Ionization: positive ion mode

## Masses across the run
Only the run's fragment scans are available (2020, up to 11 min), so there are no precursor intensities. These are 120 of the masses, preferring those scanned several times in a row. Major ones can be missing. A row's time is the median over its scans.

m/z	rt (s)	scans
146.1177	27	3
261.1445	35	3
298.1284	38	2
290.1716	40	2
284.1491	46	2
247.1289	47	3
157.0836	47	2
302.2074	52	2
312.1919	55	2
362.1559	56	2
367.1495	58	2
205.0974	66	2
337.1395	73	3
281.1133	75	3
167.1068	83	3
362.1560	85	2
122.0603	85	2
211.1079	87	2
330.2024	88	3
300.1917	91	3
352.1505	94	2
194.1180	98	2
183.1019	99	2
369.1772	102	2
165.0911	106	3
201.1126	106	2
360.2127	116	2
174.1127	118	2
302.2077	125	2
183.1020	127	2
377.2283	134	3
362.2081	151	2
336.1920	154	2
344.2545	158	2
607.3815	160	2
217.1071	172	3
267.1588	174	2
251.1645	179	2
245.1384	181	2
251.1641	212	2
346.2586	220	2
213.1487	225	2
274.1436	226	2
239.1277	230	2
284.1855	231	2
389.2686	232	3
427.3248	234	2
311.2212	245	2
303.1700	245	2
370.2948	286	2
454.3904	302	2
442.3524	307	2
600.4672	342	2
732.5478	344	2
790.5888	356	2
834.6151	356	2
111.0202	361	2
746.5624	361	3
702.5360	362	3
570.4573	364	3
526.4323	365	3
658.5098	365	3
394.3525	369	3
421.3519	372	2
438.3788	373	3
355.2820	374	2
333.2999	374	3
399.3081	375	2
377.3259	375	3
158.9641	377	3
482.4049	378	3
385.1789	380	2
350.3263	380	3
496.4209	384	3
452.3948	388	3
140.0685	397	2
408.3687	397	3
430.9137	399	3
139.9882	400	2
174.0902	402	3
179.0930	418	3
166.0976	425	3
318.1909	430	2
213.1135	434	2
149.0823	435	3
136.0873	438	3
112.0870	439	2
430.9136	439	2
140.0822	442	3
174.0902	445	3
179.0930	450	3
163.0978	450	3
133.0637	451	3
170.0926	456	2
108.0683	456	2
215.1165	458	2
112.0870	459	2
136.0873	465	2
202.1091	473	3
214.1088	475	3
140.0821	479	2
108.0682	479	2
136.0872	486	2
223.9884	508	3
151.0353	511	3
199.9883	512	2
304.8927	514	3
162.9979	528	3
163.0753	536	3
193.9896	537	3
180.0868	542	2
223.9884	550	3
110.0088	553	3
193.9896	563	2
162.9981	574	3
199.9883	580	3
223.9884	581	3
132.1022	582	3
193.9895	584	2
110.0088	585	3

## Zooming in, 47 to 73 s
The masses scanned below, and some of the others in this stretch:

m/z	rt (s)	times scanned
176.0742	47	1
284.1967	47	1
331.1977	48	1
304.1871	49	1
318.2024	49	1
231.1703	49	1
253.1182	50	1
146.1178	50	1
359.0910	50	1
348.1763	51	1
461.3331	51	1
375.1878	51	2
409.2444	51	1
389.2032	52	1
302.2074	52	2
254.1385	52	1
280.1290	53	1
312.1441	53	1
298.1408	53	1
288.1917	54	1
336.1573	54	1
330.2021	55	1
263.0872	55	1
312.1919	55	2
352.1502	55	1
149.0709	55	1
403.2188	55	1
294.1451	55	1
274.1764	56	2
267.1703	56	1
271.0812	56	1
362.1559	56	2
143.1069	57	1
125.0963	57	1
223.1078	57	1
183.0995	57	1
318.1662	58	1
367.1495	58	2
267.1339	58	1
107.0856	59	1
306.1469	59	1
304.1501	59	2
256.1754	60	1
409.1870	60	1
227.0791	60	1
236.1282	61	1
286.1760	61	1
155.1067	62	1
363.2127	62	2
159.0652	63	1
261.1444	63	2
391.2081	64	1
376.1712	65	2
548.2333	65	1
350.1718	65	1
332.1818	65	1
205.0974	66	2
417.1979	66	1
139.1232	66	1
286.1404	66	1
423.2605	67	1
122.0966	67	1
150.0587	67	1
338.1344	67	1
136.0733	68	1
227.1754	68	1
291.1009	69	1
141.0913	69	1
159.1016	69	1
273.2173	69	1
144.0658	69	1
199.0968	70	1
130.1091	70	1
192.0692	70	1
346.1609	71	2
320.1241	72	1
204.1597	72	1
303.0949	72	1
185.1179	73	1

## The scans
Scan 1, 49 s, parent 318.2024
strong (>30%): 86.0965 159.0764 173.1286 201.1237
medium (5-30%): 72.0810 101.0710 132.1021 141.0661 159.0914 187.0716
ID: Ion C14H28N3O5+, likely [M+H]+ of C14H27N3O5; structure open. (p = 0.99). Likely class: Polypeptides.
Candidates for C14H27N3O5 [M+H]+, with the chance of each:
  16% Thr-Val-Val, CC(C)C(NC(=O)C(NC(=O)C(N)C(C)O)C(C)C)C(=O)O
  3% Ser-Leu-Val, CC(C)CC(NC(=O)C(N)CO)C(=O)NC(C(=O)O)C(C)C
  81% none of these
Peak assignments:
  m/z 201.1237 C9H17N2O3+
  m/z 187.0716 C7H11N2O4+
  m/z 173.1286 C8H17N2O2+
  m/z 159.0914 C10H11N2+
  m/z 159.0764 C6H11N2O3+
  m/z 141.0661 C6H9N2O2+
  m/z 132.1021 C6H14NO2+
  m/z 101.0710 C4H9N2O+
  m/z 86.0965 C5H12N+
  m/z 72.0810 C4H10N+

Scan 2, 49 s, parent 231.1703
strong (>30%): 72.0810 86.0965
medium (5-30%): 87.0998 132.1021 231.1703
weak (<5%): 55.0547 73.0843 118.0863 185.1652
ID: Composition C11H23N2O3+; not identified further. (p = 1.00).
Peak assignments:
  m/z 231.1703 C11H23N2O3+ precursor
  m/z 185.1652 C10H21N2O+
  m/z 132.1021 C6H14NO2+
  m/z 86.0965 C5H12N+
  m/z 72.0810 C4H10N+
  m/z 55.0547 C4H7+

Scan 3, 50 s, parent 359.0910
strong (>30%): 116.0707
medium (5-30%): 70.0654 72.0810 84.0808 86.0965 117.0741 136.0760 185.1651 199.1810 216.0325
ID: Ion C14H19N2O7S+, likely [M+H]+ of C14H18N2O7S; structure open. (p = 0.98). Likely class: Carboxylic acids and derivatives.
Candidates for C14H18N2O7S [M+H]+, with the chance of each:
  21% NC(Cc1ccc(OS(=O)(=O)O)cc1)C(=O)N1CCCC1C(=O)O (in silico)
  79% none of these
Peak assignments:
  m/z 216.0325 C8H10NO4S+
  m/z 136.0760 C8H10NO+
  m/z 116.0707 C5H10NO2+
  m/z 86.0965 C5H12N+
  m/z 84.0808 C5H10N+
  m/z 72.0810 C4H10N+
  m/z 70.0654 C4H8N+

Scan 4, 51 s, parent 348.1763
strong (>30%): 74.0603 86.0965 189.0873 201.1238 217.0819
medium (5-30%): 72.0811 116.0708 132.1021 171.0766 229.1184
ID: Best ion formula, uncertain: C14H26N3O7+. (p = 0.60).
Peak assignments:
  m/z 229.1184 C10H17N2O4+
  m/z 217.0819 C8H13N2O5+
  m/z 201.1238 C9H17N2O3+
  m/z 189.0873 C7H13N2O4+
  m/z 171.0766 C7H11N2O3+
  m/z 132.1021 C6H14NO2+
  m/z 116.0708 C5H10NO2+
  m/z 86.0965 C5H12N+
  m/z 74.0603 C3H8NO+
  m/z 72.0811 C4H10N+

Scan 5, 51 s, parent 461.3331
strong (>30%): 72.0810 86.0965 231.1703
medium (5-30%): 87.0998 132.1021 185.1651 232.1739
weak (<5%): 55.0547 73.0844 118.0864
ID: Composition C22H45N4O6+; not identified further. (p = 0.98). Likely class: Carboxylic acids and derivatives.
Peak assignments:
  m/z 231.1703 C11H23N2O3+
  m/z 185.1651 C10H21N2O+
  m/z 132.1021 C6H14NO2+
  m/z 118.0864 C5H12NO2+
  m/z 86.0965 C5H12N+
  m/z 72.0810 C4H10N+

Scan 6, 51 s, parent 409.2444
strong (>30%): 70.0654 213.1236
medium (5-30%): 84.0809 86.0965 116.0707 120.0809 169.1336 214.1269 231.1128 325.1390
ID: Ion C20H33N4O5+, likely [M+H]+ of C20H32N4O5; structure open. (p = 0.96). Likely class: Polypeptides.
Candidates for C20H32N4O5 [M+H]+, with the chance of each:
  8% CC(C)C(N)C(=O)N1CCCC1C(=O)N1CCCC1C(=O)N1CCCC1C(=O)O (in silico)
  7% CC(C)C(NC(=O)C1CCCN1)C(=O)N1CCCC1C(=O)N1CCCC1C(=O)O (in silico)
  85% none of these
Peak assignments:
  m/z 231.1128 C13H15N2O2+
  m/z 213.1236 C10H17N2O3+
  m/z 169.1336 C9H17N2O+
  m/z 120.0809 C8H10N+
  m/z 116.0707 C5H10NO2+
  m/z 86.0965 C5H12N+
  m/z 84.0809 C5H10N+
  m/z 70.0654 C4H8N+

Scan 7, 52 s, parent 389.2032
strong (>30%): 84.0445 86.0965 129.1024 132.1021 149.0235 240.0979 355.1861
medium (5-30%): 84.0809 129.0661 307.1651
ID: Ion C16H29N4O7+, likely [M+H]+ of C16H28N4O7; structure open. (p = 0.91).
Peak assignments:
  m/z 240.0979 C10H14N3O4+
  m/z 149.0235 C8H5O3+
  m/z 132.1021 C6H14NO2+
  m/z 129.1024 C6H13N2O+
  m/z 129.0661 C5H9N2O2+
  m/z 86.0965 C5H12N+
  m/z 84.0809 C5H10N+
  m/z 84.0445 C4H6NO+

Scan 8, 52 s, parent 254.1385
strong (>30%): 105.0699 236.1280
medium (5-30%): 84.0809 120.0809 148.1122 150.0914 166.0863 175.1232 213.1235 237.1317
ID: Ion C13H20NO4+, likely [M+H]+ of C13H19NO4; structure open. (p = 0.92).
Peak assignments:
  m/z 236.1280 C13H18NO3+
  m/z 166.0863 C9H12NO2+
  m/z 150.0914 C9H12NO+
  m/z 148.1122 C10H14N+
  m/z 120.0809 C8H10N+
  m/z 105.0699 C8H9+
  m/z 84.0809 C5H10N+

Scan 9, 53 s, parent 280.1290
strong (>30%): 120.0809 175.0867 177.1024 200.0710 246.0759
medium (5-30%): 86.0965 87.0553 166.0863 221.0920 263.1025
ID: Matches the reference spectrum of asparaginyl-phenylalanine. Formula C13H17N3O4, ion [M+H]+, structure NC(=O)CC(N)C(=O)NC(Cc1ccccc1)C(=O)O. Compound class: Organic acids and derivatives / Carboxylic acids and derivatives.
Peak assignments:
  m/z 263.1025 C13H15N2O4+
  m/z 221.0920 C11H13N2O3+ (piece *C(N)C(=O)NC(Cc1ccccc1)C(=O)O)
  m/z 200.0710 C12H10NO2+
  m/z 177.1024 C10H13N2O+
  m/z 175.0867 C10H11N2O+
  m/z 166.0863 C9H12NO2+ (piece *NC(Cc1ccccc1)C(=O)O)
  m/z 120.0809 C8H10N+ phenylalanine immonium
  m/z 87.0553 C3H7N2O+
  m/z 86.0965 C5H12N+

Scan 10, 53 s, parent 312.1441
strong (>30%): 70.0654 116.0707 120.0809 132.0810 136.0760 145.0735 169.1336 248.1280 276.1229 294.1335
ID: Ion C15H22NO6+, likely [M+H]+ of C15H21NO6; structure open. (p = 0.95).
Peak assignments:
  m/z 294.1335 C15H20NO5+
  m/z 276.1229 C15H18NO4+
  m/z 248.1280 C14H18NO3+
  m/z 136.0760 C8H10NO+
  m/z 132.0810 C9H10N+
  m/z 120.0809 C8H10N+
  m/z 116.0707 C5H10NO2+
  m/z 70.0654 C4H8N+

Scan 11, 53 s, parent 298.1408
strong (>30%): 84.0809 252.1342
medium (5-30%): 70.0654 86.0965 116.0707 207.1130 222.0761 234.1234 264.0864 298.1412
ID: Best ion formula, uncertain: C13H20N3O5+. Another ion of the same compound would help confirm this. (p = 0.83).
Peak assignments:
  m/z 298.1412 C13H20N3O5+ precursor
  m/z 252.1342 C12H18N3O3+
  m/z 234.1234 C12H16N3O2+
  m/z 222.0761 C11H12NO4+
  m/z 207.1130 C11H15N2O2+
  m/z 116.0707 C5H10NO2+
  m/z 86.0965 C5H12N+
  m/z 84.0809 C5H10N+
  m/z 70.0654 C4H8N+

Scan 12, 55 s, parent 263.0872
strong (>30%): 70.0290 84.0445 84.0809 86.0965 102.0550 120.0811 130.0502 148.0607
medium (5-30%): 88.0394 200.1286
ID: Ion C9H15N2O7+, likely [M+H]+ of C9H14N2O7; structure open. (p = 0.92).
Candidates for C9H14N2O7 [M+H]+, with the chance of each:
  27% beta-Asp-Glu, NC(CC(=O)NC(CCC(=O)O)C(=O)O)C(=O)O
  4% Asp-Glu, NC(CC(=O)O)C(=O)NC(CCC(=O)O)C(=O)O
  69% none of these
Peak assignments:
  m/z 148.0607 C5H10NO4+
  m/z 130.0502 C5H8NO3+
  m/z 120.0811 C8H10N+
  m/z 102.0550 C4H8NO2+
  m/z 88.0394 C3H6NO2+
  m/z 86.0965 C5H12N+
  m/z 84.0809 C5H10N+
  m/z 84.0445 C4H6NO+
  m/z 70.0290 C3H4NO+

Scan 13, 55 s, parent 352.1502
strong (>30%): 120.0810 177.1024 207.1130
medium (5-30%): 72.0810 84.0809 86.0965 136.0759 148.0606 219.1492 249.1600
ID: Ion C16H22N3O6+, likely [M+H]+ of C16H21N3O6; structure open. (p = 0.97).
Candidates for C16H21N3O6 [M+H]+, with the chance of each:
  6% Gly-Phe-Glu, NCC(=O)NC(Cc1ccccc1)C(=O)NC(CCC(=O)O)C(=O)O
  5% Phe-Gly-Glu, NC(Cc1ccccc1)C(=O)NCC(=O)NC(CCC(=O)O)C(=O)O
  89% none of these
Peak assignments:
  m/z 249.1600 C14H21N2O2+
  m/z 219.1492 C13H19N2O+
  m/z 207.1130 C11H15N2O2+
  m/z 177.1024 C10H13N2O+
  m/z 148.0606 C5H10NO4+
  m/z 136.0759 C8H10NO+
  m/z 120.0810 C8H10N+
  m/z 86.0965 C5H12N+
  m/z 84.0809 C5H10N+
  m/z 72.0810 C4H10N+

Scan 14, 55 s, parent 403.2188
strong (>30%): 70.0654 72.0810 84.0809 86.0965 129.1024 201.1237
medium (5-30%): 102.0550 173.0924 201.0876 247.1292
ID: Ion C17H31N4O7+, likely [M+H]+ of C17H30N4O7; structure open. (p = 0.89).
Peak assignments:
  m/z 247.1292 C10H19N2O5+
  m/z 201.1237 C9H17N2O3+
  m/z 201.0876 C8H13N2O4+
  m/z 173.0924 C7H13N2O3+
  m/z 129.1024 C6H13N2O+
  m/z 102.0550 C4H8NO2+
  m/z 86.0965 C5H12N+
  m/z 84.0809 C5H10N+
  m/z 72.0810 C4H10N+
  m/z 70.0654 C4H8N+

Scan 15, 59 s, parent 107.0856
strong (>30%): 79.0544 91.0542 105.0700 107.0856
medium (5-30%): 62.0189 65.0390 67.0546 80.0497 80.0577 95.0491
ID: Composition C8H11+; not identified further. Possibly formed in the source. (p = 1.00).
Peak assignments:
  m/z 107.0856 C8H11+ precursor
  m/z 91.0542 C7H7+
  m/z 79.0544 C6H7+
  m/z 67.0546 C5H7+
  m/z 65.0390 C5H5+

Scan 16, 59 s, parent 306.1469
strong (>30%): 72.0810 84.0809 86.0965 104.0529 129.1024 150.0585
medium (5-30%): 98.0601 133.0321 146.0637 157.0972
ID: Ion C12H24N3O4S+, likely [M+H]+ of C12H23N3O4S; structure open. (p = 0.95). Likely class: Carboxylic acids and derivatives.
Candidates for C12H23N3O4S [M+H]+, with the chance of each:
  23% Val-Gly-Met, CSCCC(NC(=O)CNC(=O)C(N)C(C)C)C(=O)O
  10% Gly-Val-Met, CSCCC(NC(=O)C(NC(=O)CN)C(C)C)C(=O)O
  67% none of these
Peak assignments:
  m/z 157.0972 C7H13N2O2+
  m/z 150.0585 C5H12NO2S+
  m/z 146.0637 C6H12NOS+
  m/z 133.0321 C5H9O2S+
  m/z 129.1024 C6H13N2O+
  m/z 104.0529 C4H10NS+
  m/z 98.0601 C5H8NO+
  m/z 86.0965 C5H12N+
  m/z 84.0809 C5H10N+
  m/z 72.0810 C4H10N+

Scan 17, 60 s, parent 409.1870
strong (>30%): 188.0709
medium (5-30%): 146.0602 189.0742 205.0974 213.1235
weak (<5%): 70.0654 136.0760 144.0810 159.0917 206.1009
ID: Composition C22H25N4O4+; not identified further. (p = 0.99).
Peak assignments:
  m/z 213.1235 C10H17N2O3+
  m/z 205.0974 C11H13N2O2+
  m/z 188.0709 C11H10NO2+
  m/z 146.0602 C9H8NO+
  m/z 70.0654 C4H8N+

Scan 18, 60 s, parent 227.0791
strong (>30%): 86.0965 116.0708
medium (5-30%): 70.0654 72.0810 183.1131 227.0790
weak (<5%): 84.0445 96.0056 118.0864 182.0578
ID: [M+Na]+ of C11H12N2O2; best candidate, uncertain: Tryptophan, NC(Cc1c[nH]c2ccccc12)C(=O)O. (p = 0.57).
Candidates for C11H12N2O2 [M+Na]+, with the chance of each:
  57% Tryptophan, NC(Cc1c[nH]c2ccccc12)C(=O)O
  43% none of these
Peak assignments:
  m/z 227.0790 C11H12N2NaO2+ precursor
  m/z 116.0708 C5H10NO2+
  m/z 70.0654 C4H8N+

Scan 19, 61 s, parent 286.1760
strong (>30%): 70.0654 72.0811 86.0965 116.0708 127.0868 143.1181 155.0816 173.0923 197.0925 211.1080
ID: Ion C13H24N3O4+, likely [M+H]+ of C13H23N3O4; structure open. (p = 0.91).
Candidates for C13H23N3O4 [M+H]+, with the chance of each:
  14% Gly-Pro-Ile, CCC(C)C(NC(=O)C1CCCN1C(=O)CN)C(=O)O
  10% Gly-Pro-Leu, CC(C)CC(NC(=O)C1CCCN1C(=O)CN)C(=O)O
  76% none of these
Peak assignments:
  m/z 211.1080 C10H15N2O3+
  m/z 197.0925 C9H13N2O3+
  m/z 173.0923 C7H13N2O3+
  m/z 155.0816 C7H11N2O2+
  m/z 143.1181 C7H15N2O+
  m/z 127.0868 C6H11N2O+
  m/z 116.0708 C5H10NO2+
  m/z 86.0965 C5H12N+
  m/z 72.0811 C4H10N+
  m/z 70.0654 C4H8N+

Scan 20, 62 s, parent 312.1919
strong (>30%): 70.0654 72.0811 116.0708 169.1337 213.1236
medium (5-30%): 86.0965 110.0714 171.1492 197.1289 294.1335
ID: Level 3: C15H25N3O4 | [M+H]+ | Val-pro-pro or isomer | NC(C(=O)N1CCCC1C(=O)N1CCCC1C(=O)O)C(C)C.
Peak assignments:
  m/z 213.1236 C10H17N2O3+
  m/z 197.1289 C10H17N2O2+
  m/z 169.1337 C9H17N2O+
  m/z 116.0708 C5H10NO2+
  m/z 72.0811 C4H10N+
  m/z 70.0654 C4H8N+

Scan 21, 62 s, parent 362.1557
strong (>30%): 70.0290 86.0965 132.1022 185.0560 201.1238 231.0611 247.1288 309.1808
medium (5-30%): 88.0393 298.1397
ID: Ion C14H24N3O8+, likely [M+H]+ of C14H23N3O8; structure open. (p = 0.96).
Candidates for C14H23N3O8 [M+H]+, with the chance of each:
  12% Asp-Asp-Ile, CCC(C)C(NC(=O)C(CC(=O)O)NC(=O)C(N)CC(=O)O)C(=O)O
  11% Asp-Asp-Leu, CC(C)CC(NC(=O)C(CC(=O)O)NC(=O)C(N)CC(=O)O)C(=O)O
  77% none of these
Peak assignments:
  m/z 298.1397 C13H20N3O5+
  m/z 247.1288 C10H19N2O5+
  m/z 231.0611 C8H11N2O6+
  m/z 201.1238 C9H17N2O3+
  m/z 185.0560 C7H9N2O4+
  m/z 132.1022 C6H14NO2+
  m/z 88.0393 C3H6NO2+
  m/z 86.0965 C5H12N+
  m/z 70.0290 C3H4NO+

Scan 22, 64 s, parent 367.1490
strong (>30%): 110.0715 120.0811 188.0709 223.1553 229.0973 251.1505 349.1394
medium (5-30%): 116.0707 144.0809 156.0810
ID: Ion C17H23N2O7+, likely [M+H]+ of C17H22N2O7; structure open. (p = 0.96).
Candidates for C17H22N2O7 [M+H]+, with the chance of each:
  9% 1-beta-D-Glucopyranosyl-L-tryptophan, NC(Cc1cn(C2OC(CO)C(O)C(O)C2O)c2ccccc12)C(=O)O
  6% Tryptophan 2-C-mannoside, NC(Cc1c(C2OC(CO)C(O)C(O)C2O)[nH]c2ccccc12)C(=O)O
  85% none of these
Peak assignments:
  m/z 349.1394 C17H21N2O6+
  m/z 229.0973 C13H13N2O2+
  m/z 188.0709 C11H10NO2+
  m/z 156.0810 C11H10N+
  m/z 144.0809 C10H10N+
  m/z 120.0811 C8H10N+
  m/z 116.0707 C5H10NO2+

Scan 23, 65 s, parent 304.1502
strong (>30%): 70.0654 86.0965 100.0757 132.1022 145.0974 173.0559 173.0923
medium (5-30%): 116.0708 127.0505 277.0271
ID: Ion C12H22N3O6+, likely [M+H]+ of C12H21N3O6; structure open. (p = 0.93).
Peak assignments:
  m/z 173.0923 C7H13N2O3+
  m/z 173.0559 C6H9N2O4+
  m/z 145.0974 C6H13N2O2+
  m/z 132.1022 C6H14NO2+
  m/z 127.0505 C5H7N2O2+
  m/z 116.0708 C5H10NO2+
  m/z 100.0757 C5H10NO+
  m/z 86.0965 C5H12N+
  m/z 70.0654 C4H8N+

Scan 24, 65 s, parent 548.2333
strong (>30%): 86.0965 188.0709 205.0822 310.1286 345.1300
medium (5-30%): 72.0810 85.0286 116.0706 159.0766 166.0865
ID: Small ions: 159.0766 C6H11N2O3+, 116.0706 C5H10NO2+, 86.0965 C5H12N+, 85.0286 C4H5O2+, 72.0810 C4H10N+. Often a marker: 86.0965 (leucine or isoleucine immonium); isomers are possible.

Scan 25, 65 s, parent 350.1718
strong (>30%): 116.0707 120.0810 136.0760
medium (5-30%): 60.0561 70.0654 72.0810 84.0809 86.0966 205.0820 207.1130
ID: Small ions: 136.0760 C8H10NO+, 120.0810 C8H10N+, 116.0707 C5H10NO2+, 86.0966 C5H12N+, 84.0809 C5H10N+, 72.0810 C4H10N+, 70.0654 C4H8N+. Often a marker: 136.0760 (tyrosine immonium), 120.0810 (phenylalanine immonium), 86.0966 (leucine or isoleucine immonium); isomers are possible. Candidate ion formulas, none certain: C17H24N3O5+, score 0.14.

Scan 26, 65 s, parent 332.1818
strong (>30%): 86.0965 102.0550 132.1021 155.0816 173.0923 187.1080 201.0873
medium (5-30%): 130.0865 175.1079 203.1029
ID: Ion C14H26N3O6+, likely [M+H]+ of C14H25N3O6; structure open. (p = 0.97).
Peak assignments:
  m/z 203.1029 C8H15N2O4+
  m/z 201.0873 C8H13N2O4+
  m/z 187.1080 C8H15N2O3+
  m/z 175.1079 C7H15N2O3+
  m/z 173.0923 C7H13N2O3+
  m/z 155.0816 C7H11N2O2+
  m/z 132.1021 C6H14NO2+
  m/z 130.0865 C6H12NO2+
  m/z 102.0550 C4H8NO2+
  m/z 86.0965 C5H12N+

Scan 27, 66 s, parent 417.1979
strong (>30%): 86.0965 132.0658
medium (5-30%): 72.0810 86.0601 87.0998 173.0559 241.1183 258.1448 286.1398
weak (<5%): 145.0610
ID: Ion C17H29N4O8+, likely [M+H]+ of C17H28N4O8; structure open. (p = 0.99). Likely class: Carboxylic acids and derivatives.
Candidates for C17H28N4O8 [M+H]+, with the chance of each:
  7% CCC(C)C(NC(=O)C(CC(=O)O)NC(=O)CN)C(=O)N1CC(O)CC1C(=O)O (in silico)
  7% CC(C)CC(NC(=O)CNC(=O)C(N)CC(=O)O)C(=O)N1CC(O)CC1C(=O)O (in silico)
  4% CCC(C)C(NC(=O)CNC(=O)C(N)CC(=O)O)C(=O)N1CC(O)CC1C(=O)O (in silico)
  82% none of these
Peak assignments:
  m/z 286.1398 C12H20N3O5+
  m/z 258.1448 C11H20N3O4+
  m/z 241.1183 C11H17N2O4+
  m/z 173.0559 C6H9N2O4+
  m/z 145.0610 C5H9N2O3+
  m/z 132.0658 C5H10NO3+
  m/z 86.0965 C5H12N+
  m/z 86.0601 C4H8NO+
  m/z 72.0810 C4H10N+

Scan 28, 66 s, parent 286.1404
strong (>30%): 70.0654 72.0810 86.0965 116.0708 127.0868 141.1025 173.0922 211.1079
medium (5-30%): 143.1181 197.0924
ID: Best ion formula, uncertain: C12H20N3O5+. Another ion of the same compound would help confirm this. (p = 0.71).
Peak assignments:
  m/z 211.1079 C10H15N2O3+
  m/z 197.0924 C9H13N2O3+
  m/z 173.0922 C7H13N2O3+
  m/z 143.1181 C7H15N2O+
  m/z 141.1025 C7H13N2O+
  m/z 127.0868 C6H11N2O+
  m/z 116.0708 C5H10NO2+
  m/z 86.0965 C5H12N+
  m/z 72.0810 C4H10N+
  m/z 70.0654 C4H8N+

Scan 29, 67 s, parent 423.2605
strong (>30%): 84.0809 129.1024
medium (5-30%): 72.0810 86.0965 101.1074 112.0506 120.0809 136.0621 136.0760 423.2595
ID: [M+H]+ of C21H34N4O5; a weak lead is Lys-Leu-Tyr, CC(C)CC(NC(=O)C(N)CCCCN)C(=O)NC(Cc1ccc(O)cc1)C(=O)O or something close to it. (p = 0.52).
Candidates for C21H34N4O5 [M+H]+, with the chance of each:
  24% Lys-Leu-Tyr, CC(C)CC(NC(=O)C(N)CCCCN)C(=O)NC(Cc1ccc(O)cc1)C(=O)O
  13% Lys-Ile-Tyr, CCC(C)C(NC(=O)C(N)CCCCN)C(=O)NC(Cc1ccc(O)cc1)C(=O)O
  11% Leu-Lys-Tyr, CC(C)CC(N)C(=O)NC(CCCCN)C(=O)NC(Cc1ccc(O)cc1)C(=O)O
  52% none of these
Peak assignments:
  m/z 423.2595 C21H35N4O5+ precursor
  m/z 136.0760 C8H10NO+
  m/z 129.1024 C6H13N2O+
  m/z 120.0809 C8H10N+
  m/z 112.0506 C4H6N3O+
  m/z 101.1074 C5H13N2+
  m/z 86.0965 C5H12N+
  m/z 84.0809 C5H10N+
  m/z 72.0810 C4H10N+

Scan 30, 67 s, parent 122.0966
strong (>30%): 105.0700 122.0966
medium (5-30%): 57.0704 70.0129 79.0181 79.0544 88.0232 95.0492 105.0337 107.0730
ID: Composition C8H12N+; not identified further. Another ion of the same compound would help confirm this. (p = 0.92).
Peak assignments:
  m/z 122.0966 C8H12N+ precursor
  m/z 105.0700 C8H9+
  m/z 79.0544 C6H7+
  m/z 57.0704 C4H9+

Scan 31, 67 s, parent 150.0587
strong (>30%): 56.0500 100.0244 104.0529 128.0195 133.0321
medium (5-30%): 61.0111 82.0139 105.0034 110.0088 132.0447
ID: Composition C5H12NO2S+; not identified further. Possibly formed in the source. Much of the strong signal is not assigned to this ion.

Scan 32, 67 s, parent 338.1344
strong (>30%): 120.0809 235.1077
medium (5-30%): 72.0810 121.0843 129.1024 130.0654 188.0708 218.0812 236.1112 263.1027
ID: Ion C15H20N3O6+, likely [M+H]+ of C15H19N3O6; structure open. (p = 0.95).
Candidates for C15H19N3O6 [M+H]+, with the chance of each:
  47% Asp-Phe-Gly, NC(CC(=O)O)C(=O)NC(Cc1ccccc1)C(=O)NCC(=O)O
  3% NC(CC(=O)NC(Cc1ccccc1)C(=O)NCC(=O)O)C(=O)O (in silico)
  50% none of these
Peak assignments:
  m/z 263.1027 C13H15N2O4+
  m/z 235.1077 C12H15N2O3+
  m/z 218.0812 C12H12NO3+
  m/z 188.0708 C11H10NO2+
  m/z 130.0654 C9H8N+
  m/z 129.1024 C6H13N2O+
  m/z 120.0809 C8H10N+
  m/z 72.0810 C4H10N+

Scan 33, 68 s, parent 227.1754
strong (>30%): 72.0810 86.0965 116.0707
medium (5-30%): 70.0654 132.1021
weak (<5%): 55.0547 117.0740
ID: Ion C12H23N2O2+, likely [M+H]+ of C12H22N2O2; structure open. (p = 0.80). Likely class: Carboxylic acids and derivatives.
Peak assignments:
  m/z 132.1021 C6H14NO2+
  m/z 116.0707 C5H10NO2+
  m/z 86.0965 C5H12N+
  m/z 72.0810 C4H10N+
  m/z 70.0654 C4H8N+
  m/z 55.0547 C4H7+

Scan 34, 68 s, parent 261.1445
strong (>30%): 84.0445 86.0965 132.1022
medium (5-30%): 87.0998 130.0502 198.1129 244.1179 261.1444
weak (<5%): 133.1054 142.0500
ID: gamma-Glutamylleucine, C11H20N2O5, [M+H]+, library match (level 2). SMILES CC(C)CC(N=C(O)CCC(N)C(=O)O)C(=O)O Stereochemistry is not determined. Compound class: Organic acids and derivatives / Carboxylic acids and derivatives.
Peak assignments:
  m/z 261.1444 C11H21N2O5+ precursor
  m/z 244.1179 C11H18NO5+
  m/z 198.1129 C10H16NO3+
  m/z 142.0500 C6H8NO3+
  m/z 132.1022 C6H14NO2+
  m/z 130.0502 C5H8NO3+
  m/z 86.0965 C5H12N+
  m/z 84.0445 C4H6NO+

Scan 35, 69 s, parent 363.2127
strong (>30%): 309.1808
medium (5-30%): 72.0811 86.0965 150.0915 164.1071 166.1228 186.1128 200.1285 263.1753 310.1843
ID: Ion C16H31N2O7+, likely [M+H]+ of C16H30N2O7; structure open. (p = 0.82).
Peak assignments:
  m/z 309.1808 C16H25N2O4+
  m/z 263.1753 C15H23N2O2+
  m/z 200.1285 C10H18NO3+
  m/z 186.1128 C9H16NO3+
  m/z 166.1228 C10H16NO+
  m/z 164.1071 C10H14NO+
  m/z 150.0915 C9H12NO+
  m/z 86.0965 C5H12N+
  m/z 72.0811 C4H10N+

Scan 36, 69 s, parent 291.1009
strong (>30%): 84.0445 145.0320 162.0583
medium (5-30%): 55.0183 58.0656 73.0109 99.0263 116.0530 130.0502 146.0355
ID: [M+H]+ of C11H18N2O5S; best candidate, uncertain: CC=CSCC(NC(=O)CCC(N)C(=O)O)C(=O)O. (p = 0.66). Likely class: Carboxylic acids and derivatives.
Candidates for C11H18N2O5S [M+H]+, with the chance of each:
  66% CC=CSCC(NC(=O)CCC(N)C(=O)O)C(=O)O
  34% none of these
Peak assignments:
  m/z 162.0583 C6H12NO2S+
  m/z 145.0320 C6H9O2S+
  m/z 130.0502 C5H8NO3+
  m/z 116.0530 C5H10NS+
  m/z 99.0263 C5H7S+
  m/z 84.0445 C4H6NO+
  m/z 73.0109 C3H5S+
  m/z 58.0656 C3H8N+
  m/z 55.0183 C3H3O+

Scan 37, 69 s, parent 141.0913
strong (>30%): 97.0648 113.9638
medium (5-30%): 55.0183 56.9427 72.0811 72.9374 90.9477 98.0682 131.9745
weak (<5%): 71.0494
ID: Composition C8H13O2+; not identified further. (p = 1.00).
Candidates for C8H12O2 [M+H]+, with the chance of each:
  23% ethenyl hex-2-enoate, C=COC(=O)C=CCCC
  7% 6-ethenoxyhex-1-en-3-one, C=COCCCC(=O)C=C
  5% CCCC=CC(=O)CC=O (in silico)
  4% 5-oxooct-6-enal, CC=CC(=O)CCCC=O
  4% ethenyl 4-methylpent-2-enoate, C=COC(=O)C=CC(C)C
  57% none of these
Peak assignments:
  m/z 97.0648 C6H9O+
  m/z 71.0494 C4H7O+
  m/z 55.0183 C3H3O+

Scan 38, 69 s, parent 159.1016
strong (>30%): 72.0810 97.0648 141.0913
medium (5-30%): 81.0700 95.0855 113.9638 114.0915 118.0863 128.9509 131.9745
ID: Ion C8H15O3+, likely [M+H]+ of C8H14O3; structure open. (p = 0.95).
Peak assignments:
  m/z 141.0913 C8H13O2+
  m/z 97.0648 C6H9O+
  m/z 95.0855 C7H11+
  m/z 81.0700 C6H9+

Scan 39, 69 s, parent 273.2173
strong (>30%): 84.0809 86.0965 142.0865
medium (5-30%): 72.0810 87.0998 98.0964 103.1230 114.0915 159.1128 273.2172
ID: Ion C14H29N2O3+, likely [M+H]+ of C14H28N2O3; structure open. (p = 0.88).
Peak assignments:
  m/z 273.2172 C14H29N2O3+ precursor
  m/z 159.1128 C7H15N2O2+
  m/z 142.0865 C7H12NO2+
  m/z 114.0915 C6H12NO+
  m/z 103.1230 C5H15N2+
  m/z 98.0964 C6H12N+
  m/z 86.0965 C5H12N+
  m/z 84.0809 C5H10N+
  m/z 72.0810 C4H10N+

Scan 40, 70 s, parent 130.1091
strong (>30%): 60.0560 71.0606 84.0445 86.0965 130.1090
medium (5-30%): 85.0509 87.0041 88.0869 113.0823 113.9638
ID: Ion C4H12N5+, likely [M+H]+ of C4H11N5; structure open. (p = 0.97). Likely class: Organonitrogen compounds.
Peak assignments:
  m/z 130.1090 C4H12N5+ precursor
  m/z 113.0823 C4H9N4+
  m/z 88.0869 C3H10N3+
  m/z 71.0606 C3H7N2+

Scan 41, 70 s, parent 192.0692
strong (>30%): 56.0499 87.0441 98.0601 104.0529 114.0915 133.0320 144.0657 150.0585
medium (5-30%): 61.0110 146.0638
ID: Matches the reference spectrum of N-acetyl-dl-methionine. Formula C7H13NO3S, ion [M+H]+, structure CSCCC(NC(C)=O)C(=O)O. Class: Carboxylic acids and derivatives.
Peak assignments:
  m/z 150.0585 C5H12NO2S+
  m/z 146.0638 C6H12NOS+
  m/z 144.0657 C6H10NO3+
  m/z 133.0320 C5H9O2S+ (piece *C(CCSC)C(=O)O)
  m/z 114.0915 C6H12NO+
  m/z 104.0529 C4H10NS+
  m/z 98.0601 C5H8NO+
  m/z 61.0110 C2H5S+
  m/z 56.0499 C3H6N+

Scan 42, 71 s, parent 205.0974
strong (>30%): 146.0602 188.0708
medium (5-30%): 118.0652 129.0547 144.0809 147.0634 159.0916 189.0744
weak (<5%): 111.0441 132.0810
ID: C11H12N2O2, [M+H]+: Tryptophan or an isomer (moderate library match). NC(Cc1c[nH]c2ccccc12)C(=O)O Could also be O=C(O)CNCc1c[nH]c2ccccc12. Class: Organoheterocyclic compounds > Indoles and derivatives.
Peak assignments:
  m/z 188.0708 C11H10NO2+
  m/z 159.0916 C10H11N2+
  m/z 146.0602 C9H8NO+
  m/z 144.0809 C10H10N+
  m/z 132.0810 C9H10N+
  m/z 118.0652 C8H8N+

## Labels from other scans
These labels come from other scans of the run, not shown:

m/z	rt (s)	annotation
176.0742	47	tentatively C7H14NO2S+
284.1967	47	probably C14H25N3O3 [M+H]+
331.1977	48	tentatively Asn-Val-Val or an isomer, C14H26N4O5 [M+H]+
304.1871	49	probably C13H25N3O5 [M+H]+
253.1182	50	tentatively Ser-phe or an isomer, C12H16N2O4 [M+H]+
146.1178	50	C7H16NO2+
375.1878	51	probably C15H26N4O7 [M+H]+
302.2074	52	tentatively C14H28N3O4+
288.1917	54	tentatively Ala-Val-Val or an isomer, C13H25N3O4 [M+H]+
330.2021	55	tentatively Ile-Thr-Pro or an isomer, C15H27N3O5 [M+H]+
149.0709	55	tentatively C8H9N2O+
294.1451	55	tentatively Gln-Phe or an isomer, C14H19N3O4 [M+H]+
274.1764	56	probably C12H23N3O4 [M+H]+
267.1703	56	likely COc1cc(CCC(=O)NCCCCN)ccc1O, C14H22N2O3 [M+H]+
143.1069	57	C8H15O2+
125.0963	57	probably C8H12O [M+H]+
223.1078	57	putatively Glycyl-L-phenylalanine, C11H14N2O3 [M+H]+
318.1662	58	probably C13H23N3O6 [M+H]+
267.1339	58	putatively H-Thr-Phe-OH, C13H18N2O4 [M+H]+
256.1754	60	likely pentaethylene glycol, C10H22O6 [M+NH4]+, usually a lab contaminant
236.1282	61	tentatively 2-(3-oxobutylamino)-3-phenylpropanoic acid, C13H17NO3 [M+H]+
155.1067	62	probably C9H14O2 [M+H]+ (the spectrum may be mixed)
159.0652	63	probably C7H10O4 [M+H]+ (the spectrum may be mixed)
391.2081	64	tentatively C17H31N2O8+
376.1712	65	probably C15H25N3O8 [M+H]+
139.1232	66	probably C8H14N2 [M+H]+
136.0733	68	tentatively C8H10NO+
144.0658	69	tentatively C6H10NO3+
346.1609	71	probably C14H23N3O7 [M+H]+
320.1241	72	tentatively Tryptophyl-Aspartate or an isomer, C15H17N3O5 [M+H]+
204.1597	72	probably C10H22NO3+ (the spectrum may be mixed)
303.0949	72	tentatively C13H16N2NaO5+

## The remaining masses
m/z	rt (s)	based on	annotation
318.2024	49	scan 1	probably C14H27N3O5 [M+H]+
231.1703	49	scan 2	C11H23N2O3+
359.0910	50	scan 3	probably C14H18N2O7S [M+H]+
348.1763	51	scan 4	tentatively C14H26N3O7+
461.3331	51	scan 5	C22H45N4O6+
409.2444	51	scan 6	probably C20H32N4O5 [M+H]+
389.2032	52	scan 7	probably C16H28N4O7 [M+H]+
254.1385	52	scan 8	probably C13H19NO4 [M+H]+
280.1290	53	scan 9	putatively asparaginyl-phenylalanine, C13H17N3O4 [M+H]+
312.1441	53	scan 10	probably C15H21NO6 [M+H]+
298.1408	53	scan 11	tentatively C13H20N3O5+
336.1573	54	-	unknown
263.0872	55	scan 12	probably C9H14N2O7 [M+H]+
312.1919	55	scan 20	tentatively Val-pro-pro or an isomer, C15H25N3O4 [M+H]+
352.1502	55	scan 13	probably C16H21N3O6 [M+H]+
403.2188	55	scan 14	probably C17H30N4O7 [M+H]+
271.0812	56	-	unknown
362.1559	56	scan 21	probably C14H23N3O8 [M+H]+
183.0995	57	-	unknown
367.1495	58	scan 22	probably C17H22N2O7 [M+H]+
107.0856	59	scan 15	C8H11+
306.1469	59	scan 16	probably C12H23N3O4S [M+H]+
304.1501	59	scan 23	probably C12H21N3O6 [M+H]+
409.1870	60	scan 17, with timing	probably [2M+H]+ of the molecule that gives 227.0791 (tentatively Tryptophan)
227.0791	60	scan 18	tentatively Tryptophan, C11H12N2O2 [M+Na]+
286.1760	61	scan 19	probably C13H23N3O4 [M+H]+
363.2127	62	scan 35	probably C16H30N2O7 [M+H]+
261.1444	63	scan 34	putatively gamma-Glutamylleucine or an isomer, C11H20N2O5 [M+H]+
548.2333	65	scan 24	unknown
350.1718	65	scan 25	unknown
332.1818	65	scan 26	probably C14H25N3O6 [M+H]+
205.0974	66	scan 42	tentatively Tryptophan or an isomer, C11H12N2O2 [M+H]+
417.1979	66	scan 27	probably C17H28N4O8 [M+H]+
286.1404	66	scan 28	tentatively C12H20N3O5+
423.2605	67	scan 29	tentatively Lys-Leu-Tyr or an isomer, C21H34N4O5 [M+H]+
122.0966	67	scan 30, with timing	probably [M+H-NH3]+ of the molecule that gives 139.1232 (C8H14N2)
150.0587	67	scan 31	probably C5H12NO2S+ (the spectrum may be mixed)
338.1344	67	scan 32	probably C15H19N3O6 [M+H]+
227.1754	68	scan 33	probably C12H22N2O2 [M+H]+
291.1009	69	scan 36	tentatively CC=CSCC(NC(=O)CCC(N)C(=O)O)C(=O)O, C11H18N2O5S [M+H]+
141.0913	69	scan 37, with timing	probably [M+H-H2O]+ of the molecule that gives 159.1016 (C8H14O3)
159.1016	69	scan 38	probably C8H14O3 [M+H]+
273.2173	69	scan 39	probably C14H28N2O3 [M+H]+
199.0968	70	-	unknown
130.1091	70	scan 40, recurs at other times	probably C4H11N5 [M+H]+ (perhaps background, or a peak's tail)
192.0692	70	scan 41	putatively N-acetyl-dl-methionine, C7H13NO3S [M+H]+
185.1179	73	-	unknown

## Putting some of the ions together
- At 60 s, 2 masses probably come from one molecule, tentatively Tryptophan (C11H12N2O2): 227.0791 [M+Na]+ and 409.1870 [2M+H]+.
- At 66 s, 2 masses probably come from one molecule, C8H14N2: 139.1232 [M+H]+ and 122.0966 [M+H-NH3]+.
- At 69 s, 2 masses probably come from one molecule, C8H14O3: 159.1016 [M+H]+ and 141.0913 [M+H-H2O]+.